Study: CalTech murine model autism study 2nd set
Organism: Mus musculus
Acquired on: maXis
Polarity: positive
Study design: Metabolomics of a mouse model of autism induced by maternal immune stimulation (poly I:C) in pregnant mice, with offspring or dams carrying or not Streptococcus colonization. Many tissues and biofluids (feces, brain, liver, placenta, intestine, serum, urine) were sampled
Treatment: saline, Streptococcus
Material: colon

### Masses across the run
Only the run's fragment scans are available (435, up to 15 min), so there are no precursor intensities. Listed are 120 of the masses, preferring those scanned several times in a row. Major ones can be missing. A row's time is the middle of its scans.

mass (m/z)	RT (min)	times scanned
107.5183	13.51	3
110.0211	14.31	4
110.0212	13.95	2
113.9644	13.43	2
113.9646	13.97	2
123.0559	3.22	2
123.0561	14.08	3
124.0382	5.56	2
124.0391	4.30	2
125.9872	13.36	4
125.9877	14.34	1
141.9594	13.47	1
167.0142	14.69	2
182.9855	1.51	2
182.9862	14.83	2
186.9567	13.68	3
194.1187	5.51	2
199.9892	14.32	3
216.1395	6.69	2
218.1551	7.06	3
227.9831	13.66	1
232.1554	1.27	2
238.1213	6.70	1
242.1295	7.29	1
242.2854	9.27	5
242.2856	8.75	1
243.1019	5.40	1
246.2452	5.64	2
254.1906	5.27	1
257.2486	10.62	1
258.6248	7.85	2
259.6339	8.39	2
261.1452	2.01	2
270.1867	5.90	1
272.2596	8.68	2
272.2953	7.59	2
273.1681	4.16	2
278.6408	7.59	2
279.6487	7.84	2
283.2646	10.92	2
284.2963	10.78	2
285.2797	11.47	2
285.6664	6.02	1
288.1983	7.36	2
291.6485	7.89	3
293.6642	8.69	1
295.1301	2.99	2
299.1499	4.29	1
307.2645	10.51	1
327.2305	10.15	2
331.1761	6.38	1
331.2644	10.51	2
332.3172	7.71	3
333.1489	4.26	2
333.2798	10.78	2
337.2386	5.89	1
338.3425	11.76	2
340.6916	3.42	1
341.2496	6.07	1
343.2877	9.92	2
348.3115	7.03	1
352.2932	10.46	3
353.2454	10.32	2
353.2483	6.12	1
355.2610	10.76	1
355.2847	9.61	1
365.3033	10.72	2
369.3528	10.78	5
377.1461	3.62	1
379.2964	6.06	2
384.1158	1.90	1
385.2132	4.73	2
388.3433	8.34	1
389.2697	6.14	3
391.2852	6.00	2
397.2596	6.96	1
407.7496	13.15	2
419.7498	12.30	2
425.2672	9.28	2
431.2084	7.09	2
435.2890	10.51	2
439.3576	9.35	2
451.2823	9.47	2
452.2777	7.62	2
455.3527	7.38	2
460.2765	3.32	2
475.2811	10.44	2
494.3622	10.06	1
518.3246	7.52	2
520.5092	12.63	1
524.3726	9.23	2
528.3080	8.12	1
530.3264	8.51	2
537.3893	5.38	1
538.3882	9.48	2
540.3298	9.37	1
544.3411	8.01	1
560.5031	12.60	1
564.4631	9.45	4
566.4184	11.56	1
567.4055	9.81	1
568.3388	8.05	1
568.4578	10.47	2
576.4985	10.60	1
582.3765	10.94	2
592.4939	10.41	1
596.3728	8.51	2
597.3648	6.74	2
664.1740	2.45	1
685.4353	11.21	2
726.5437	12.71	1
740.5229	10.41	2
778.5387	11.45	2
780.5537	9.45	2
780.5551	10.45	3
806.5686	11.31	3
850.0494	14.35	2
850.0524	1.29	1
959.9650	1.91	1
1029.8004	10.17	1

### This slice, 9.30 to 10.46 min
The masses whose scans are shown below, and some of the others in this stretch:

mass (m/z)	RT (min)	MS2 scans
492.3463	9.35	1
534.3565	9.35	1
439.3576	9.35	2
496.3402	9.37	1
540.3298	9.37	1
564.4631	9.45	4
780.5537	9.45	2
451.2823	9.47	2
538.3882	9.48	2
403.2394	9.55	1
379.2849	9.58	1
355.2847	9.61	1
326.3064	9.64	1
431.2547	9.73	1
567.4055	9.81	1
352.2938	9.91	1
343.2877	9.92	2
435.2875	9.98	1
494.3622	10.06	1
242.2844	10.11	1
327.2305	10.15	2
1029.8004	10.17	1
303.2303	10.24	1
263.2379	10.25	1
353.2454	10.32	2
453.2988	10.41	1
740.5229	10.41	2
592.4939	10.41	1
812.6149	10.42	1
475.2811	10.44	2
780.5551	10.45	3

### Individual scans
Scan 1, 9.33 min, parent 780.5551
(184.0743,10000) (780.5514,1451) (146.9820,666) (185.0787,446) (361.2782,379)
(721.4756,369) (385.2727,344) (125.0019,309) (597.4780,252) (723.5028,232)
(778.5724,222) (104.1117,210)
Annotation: C44H79NO8P+; most likely C44H78NO8P as [M+H]+. No structure assigned. Class: Glycerophospholipids.
Annotated peaks:
  m/z 184.0743 C5H15NO4P+
  m/z 780.5514 precursor

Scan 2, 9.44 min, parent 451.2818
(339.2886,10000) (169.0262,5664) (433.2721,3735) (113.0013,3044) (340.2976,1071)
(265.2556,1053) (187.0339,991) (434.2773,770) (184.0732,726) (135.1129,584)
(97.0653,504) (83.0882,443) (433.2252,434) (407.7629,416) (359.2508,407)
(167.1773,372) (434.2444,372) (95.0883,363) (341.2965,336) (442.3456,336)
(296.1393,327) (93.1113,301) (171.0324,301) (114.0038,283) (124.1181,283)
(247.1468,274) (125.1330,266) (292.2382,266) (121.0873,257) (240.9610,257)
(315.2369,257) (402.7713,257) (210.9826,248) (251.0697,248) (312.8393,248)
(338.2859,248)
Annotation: Ion formula C22H44O7P+; adduct and structure open.
Annotated peaks:
  m/z 97.0653 C6H9O+
  m/z 113.0013 CH6O4P+
  m/z 169.0262 C4H10O5P+
  m/z 265.2556 C18H33O+
  m/z 433.2721 C22H42O6P+ (H2O lost)

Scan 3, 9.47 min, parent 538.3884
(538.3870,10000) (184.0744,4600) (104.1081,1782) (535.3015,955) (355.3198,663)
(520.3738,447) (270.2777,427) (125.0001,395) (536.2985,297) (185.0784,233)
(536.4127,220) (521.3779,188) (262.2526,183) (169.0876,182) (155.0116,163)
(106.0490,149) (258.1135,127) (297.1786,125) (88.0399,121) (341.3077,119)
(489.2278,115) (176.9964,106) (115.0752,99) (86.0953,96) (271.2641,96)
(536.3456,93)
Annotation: Fragments are those of a lysophosphatidylcholine. Mass fits LPC 19:0, C27H56NO7P, as [M+H]+.
Annotated peaks:
  m/z 104.1081 C5H14NO+
  m/z 125.0001 C2H6O4P+
  m/z 184.0744 C5H15NO4P+
  m/z 538.3870 precursor

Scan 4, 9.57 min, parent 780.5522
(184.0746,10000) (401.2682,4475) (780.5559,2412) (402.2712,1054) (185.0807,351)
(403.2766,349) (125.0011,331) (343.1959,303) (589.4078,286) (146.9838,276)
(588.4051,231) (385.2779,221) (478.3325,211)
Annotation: C44H79NO8P+; most likely C44H78NO8P as [M+H]+. No structure assigned. Class: Glycerophospholipids.
Annotated peaks:
  m/z 184.0746 C5H15NO4P+
  m/z 780.5559 precursor

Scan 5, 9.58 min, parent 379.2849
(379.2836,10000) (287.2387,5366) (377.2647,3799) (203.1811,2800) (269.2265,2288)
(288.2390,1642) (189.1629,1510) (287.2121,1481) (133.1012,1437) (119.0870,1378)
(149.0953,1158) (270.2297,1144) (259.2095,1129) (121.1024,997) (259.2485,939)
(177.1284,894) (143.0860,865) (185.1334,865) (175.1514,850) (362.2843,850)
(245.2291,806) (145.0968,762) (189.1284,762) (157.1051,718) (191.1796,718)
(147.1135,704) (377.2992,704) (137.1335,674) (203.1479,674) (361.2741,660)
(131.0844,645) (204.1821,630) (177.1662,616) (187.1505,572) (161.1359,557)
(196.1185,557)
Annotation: C23H39O4+; most likely C23H38O4 as [M+H]+. No structure assigned.
Annotated peaks:
  m/z 119.0870 C9H11+
  m/z 121.1024 C9H13+
  m/z 133.1012 C10H13+
  m/z 137.1335 C10H17+
  m/z 143.0860 C11H11+
  m/z 177.1284 C12H17O+
  m/z 177.1662 C13H21+
  m/z 185.1334 C14H17+
  m/z 187.1505 C14H19+
  m/z 189.1284 C13H17O+
  m/z 191.1796 C14H23+
  m/z 203.1811 C15H23+
  m/z 245.2291 C18H29+
  m/z 269.2265 C20H29+
  m/z 287.2387 C20H31O+ (C3H8O3 lost)
  m/z 361.2741 C23H37O3+ (H2O lost)
  m/z 362.2843 C23H38O3+•
  m/z 379.2836 precursor

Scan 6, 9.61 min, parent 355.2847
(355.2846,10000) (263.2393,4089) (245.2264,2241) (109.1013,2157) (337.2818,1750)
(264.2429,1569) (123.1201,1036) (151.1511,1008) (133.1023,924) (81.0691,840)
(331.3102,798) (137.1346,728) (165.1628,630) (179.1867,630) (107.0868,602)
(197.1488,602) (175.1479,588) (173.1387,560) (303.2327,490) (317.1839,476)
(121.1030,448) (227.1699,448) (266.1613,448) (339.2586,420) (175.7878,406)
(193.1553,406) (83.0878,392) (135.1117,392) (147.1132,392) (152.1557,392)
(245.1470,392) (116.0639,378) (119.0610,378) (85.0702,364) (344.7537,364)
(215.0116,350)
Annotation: Probably MG 18:2, C21H38O4, as [M+H]+.
Annotated peaks:
  m/z 81.0691 C6H9+
  m/z 107.0868 C8H11+
  m/z 109.1013 C8H13+
  m/z 121.1030 C9H13+
  m/z 133.1023 C10H13+
  m/z 175.1479 C13H19+
  m/z 245.2264 C18H29+
  m/z 263.2393 C18H31O+ (C3H8O3 lost)
  m/z 303.2327 C20H31O2+
  m/z 355.2846 precursor

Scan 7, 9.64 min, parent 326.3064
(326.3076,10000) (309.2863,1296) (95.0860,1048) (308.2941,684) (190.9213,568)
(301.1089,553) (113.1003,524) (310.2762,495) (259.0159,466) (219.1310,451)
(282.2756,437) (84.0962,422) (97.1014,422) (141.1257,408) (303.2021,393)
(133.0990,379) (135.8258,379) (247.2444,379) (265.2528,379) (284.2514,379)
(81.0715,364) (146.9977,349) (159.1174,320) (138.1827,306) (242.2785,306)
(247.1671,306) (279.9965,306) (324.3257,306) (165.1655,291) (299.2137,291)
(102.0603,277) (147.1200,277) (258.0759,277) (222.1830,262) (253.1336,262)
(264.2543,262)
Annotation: Ion formula C20H40NO2+; adduct and structure open.

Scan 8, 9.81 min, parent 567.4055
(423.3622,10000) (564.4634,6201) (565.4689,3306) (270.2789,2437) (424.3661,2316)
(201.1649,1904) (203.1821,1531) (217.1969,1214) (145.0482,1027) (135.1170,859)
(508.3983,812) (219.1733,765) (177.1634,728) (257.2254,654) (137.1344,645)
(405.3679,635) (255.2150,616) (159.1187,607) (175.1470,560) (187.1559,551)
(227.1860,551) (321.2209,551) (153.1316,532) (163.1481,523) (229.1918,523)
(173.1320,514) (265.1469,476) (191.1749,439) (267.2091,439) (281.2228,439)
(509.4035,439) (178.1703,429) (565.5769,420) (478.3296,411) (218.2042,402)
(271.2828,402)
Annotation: Ion formula C36H55O5+; adduct and structure open.

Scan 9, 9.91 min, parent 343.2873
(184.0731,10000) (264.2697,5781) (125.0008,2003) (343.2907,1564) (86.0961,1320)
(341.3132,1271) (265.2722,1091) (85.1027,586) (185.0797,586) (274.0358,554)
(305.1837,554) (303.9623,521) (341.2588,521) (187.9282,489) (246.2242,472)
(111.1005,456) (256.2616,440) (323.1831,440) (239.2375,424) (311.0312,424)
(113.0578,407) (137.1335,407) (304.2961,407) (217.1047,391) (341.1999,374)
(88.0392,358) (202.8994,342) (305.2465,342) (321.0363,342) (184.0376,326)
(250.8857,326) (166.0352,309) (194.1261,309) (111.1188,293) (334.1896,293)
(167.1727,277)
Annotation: By mass alone: 86.0961 C5H12N+, 85.1027 C6H13+. Formula: undetermined. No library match.

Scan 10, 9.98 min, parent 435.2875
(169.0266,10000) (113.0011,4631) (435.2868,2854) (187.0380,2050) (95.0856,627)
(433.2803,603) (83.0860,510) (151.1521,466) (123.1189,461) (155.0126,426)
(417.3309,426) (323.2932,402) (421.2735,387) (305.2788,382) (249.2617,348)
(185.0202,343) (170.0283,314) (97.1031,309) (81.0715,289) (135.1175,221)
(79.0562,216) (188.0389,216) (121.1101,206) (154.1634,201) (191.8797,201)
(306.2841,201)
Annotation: By mass alone: 83.0860 C6H11+. Tentative formulas, best first: C22H44O6P+, score 0.40. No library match.

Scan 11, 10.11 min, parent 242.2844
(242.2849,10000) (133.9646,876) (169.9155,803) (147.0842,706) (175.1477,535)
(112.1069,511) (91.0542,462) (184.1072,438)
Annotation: Best ion formula, uncertain: C16H36N+.

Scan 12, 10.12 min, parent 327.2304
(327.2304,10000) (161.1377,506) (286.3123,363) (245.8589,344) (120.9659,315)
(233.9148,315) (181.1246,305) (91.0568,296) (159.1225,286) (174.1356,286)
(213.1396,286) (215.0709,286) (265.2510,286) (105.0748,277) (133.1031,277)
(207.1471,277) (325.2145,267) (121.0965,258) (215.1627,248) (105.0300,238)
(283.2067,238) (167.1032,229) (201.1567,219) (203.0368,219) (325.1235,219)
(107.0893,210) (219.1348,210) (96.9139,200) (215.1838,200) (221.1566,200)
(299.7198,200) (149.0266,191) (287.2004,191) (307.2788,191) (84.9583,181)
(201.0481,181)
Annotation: Ion formula C20H32NaO2+; adduct and structure open. This ion alone may not settle the call.

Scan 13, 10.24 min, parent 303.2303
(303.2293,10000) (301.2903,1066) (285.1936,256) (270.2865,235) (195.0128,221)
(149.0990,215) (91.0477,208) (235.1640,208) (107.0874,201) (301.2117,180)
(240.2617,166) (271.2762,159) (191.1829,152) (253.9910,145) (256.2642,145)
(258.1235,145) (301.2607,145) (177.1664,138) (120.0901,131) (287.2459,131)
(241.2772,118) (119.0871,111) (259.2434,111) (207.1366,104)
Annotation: Ion formula C18H32NaO2+; adduct and structure open. This ion alone may not settle the call.

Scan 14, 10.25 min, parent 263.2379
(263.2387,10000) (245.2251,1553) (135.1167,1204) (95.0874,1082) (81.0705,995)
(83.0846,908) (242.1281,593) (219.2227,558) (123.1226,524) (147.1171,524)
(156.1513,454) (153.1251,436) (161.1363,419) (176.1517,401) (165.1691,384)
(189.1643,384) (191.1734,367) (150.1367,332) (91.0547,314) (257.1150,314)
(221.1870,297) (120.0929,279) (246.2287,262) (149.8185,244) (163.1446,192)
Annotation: Ion formula C18H31O+; adduct and structure open.

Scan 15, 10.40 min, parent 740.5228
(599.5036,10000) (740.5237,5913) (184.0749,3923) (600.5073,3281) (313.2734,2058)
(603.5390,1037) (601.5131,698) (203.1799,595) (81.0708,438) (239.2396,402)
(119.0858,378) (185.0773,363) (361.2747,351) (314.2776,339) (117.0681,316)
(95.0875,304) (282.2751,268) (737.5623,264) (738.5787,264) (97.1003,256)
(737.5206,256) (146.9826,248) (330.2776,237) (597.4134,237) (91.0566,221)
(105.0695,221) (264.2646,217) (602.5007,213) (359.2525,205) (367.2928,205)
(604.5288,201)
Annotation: Ion formula C41H75NO8P+; adduct and structure open.
Annotated peaks:
  m/z 81.0708 C6H9+
  m/z 184.0749 C5H15NO4P+
  m/z 203.1799 C15H23+
  m/z 239.2396 C16H31O+
  m/z 313.2734 C19H37O3+
  m/z 599.5036 C39H67O4+
  m/z 603.5390 C39H71O4+
  m/z 740.5237 precursor

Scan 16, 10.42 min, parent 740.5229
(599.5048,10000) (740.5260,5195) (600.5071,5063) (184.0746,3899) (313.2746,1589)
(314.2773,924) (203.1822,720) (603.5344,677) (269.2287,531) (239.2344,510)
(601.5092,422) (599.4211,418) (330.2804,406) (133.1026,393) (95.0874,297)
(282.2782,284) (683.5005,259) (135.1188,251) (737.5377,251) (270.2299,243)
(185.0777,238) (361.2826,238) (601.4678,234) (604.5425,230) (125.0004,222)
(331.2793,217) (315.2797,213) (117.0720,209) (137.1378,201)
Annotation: Ion formula C41H75NO8P+; adduct and structure open. Class: Glycerophospholipids.
Annotated peaks:
  m/z 184.0746 C5H15NO4P+
  m/z 203.1822 C15H23+
  m/z 269.2287 C20H29+
  m/z 313.2746 C19H37O3+
  m/z 330.2804 C22H36NO+
  m/z 599.5048 C39H67O4+
  m/z 740.5260 precursor

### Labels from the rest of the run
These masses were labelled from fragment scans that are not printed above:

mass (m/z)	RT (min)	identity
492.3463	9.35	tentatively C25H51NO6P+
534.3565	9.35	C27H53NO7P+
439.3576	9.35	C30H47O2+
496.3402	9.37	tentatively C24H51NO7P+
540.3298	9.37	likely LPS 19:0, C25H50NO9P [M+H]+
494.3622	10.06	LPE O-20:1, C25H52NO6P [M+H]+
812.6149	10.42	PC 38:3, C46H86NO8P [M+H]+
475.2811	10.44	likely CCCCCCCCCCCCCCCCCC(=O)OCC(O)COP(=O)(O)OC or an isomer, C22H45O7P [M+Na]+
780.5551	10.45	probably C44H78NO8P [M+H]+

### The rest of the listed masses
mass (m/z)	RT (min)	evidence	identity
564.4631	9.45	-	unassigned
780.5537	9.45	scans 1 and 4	probably C44H78NO8P [M+H]+
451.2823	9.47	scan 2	C22H44O7P+
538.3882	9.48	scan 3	LPC 19:0, C27H56NO7P [M+H]+
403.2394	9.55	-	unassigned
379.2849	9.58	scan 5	probably C23H38O4 [M+H]+
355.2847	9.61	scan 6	likely MG 18:2, C21H38O4 [M+H]+
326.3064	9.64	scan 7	probably C20H40NO2+
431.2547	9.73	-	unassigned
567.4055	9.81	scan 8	probably C36H55O5+
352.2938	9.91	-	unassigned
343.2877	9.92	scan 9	unassigned
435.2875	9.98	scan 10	unassigned
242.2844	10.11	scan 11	tentatively C16H36N+
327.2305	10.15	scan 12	probably C20H32NaO2+
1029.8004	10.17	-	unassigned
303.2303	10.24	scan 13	probably C18H32NaO2+
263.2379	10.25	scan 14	probably C18H31O+
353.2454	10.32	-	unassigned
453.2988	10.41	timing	probably [M+H]+ of the molecule that gives 475.2811 (likely CCCCCCCCCCCCCCCCCC(=O)OCC(O)COP(=O)(O)OC or an isomer)
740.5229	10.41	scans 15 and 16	C41H75NO8P+
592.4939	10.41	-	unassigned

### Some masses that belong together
- At 10.44 min, 2 masses probably come from one molecule, likely CCCCCCCCCCCCCCCCCC(=O)OCC(O)COP(=O)(O)OC or an isomer (C22H45O7P): 475.2811 [M+Na]+ and 453.2988 [M+H]+.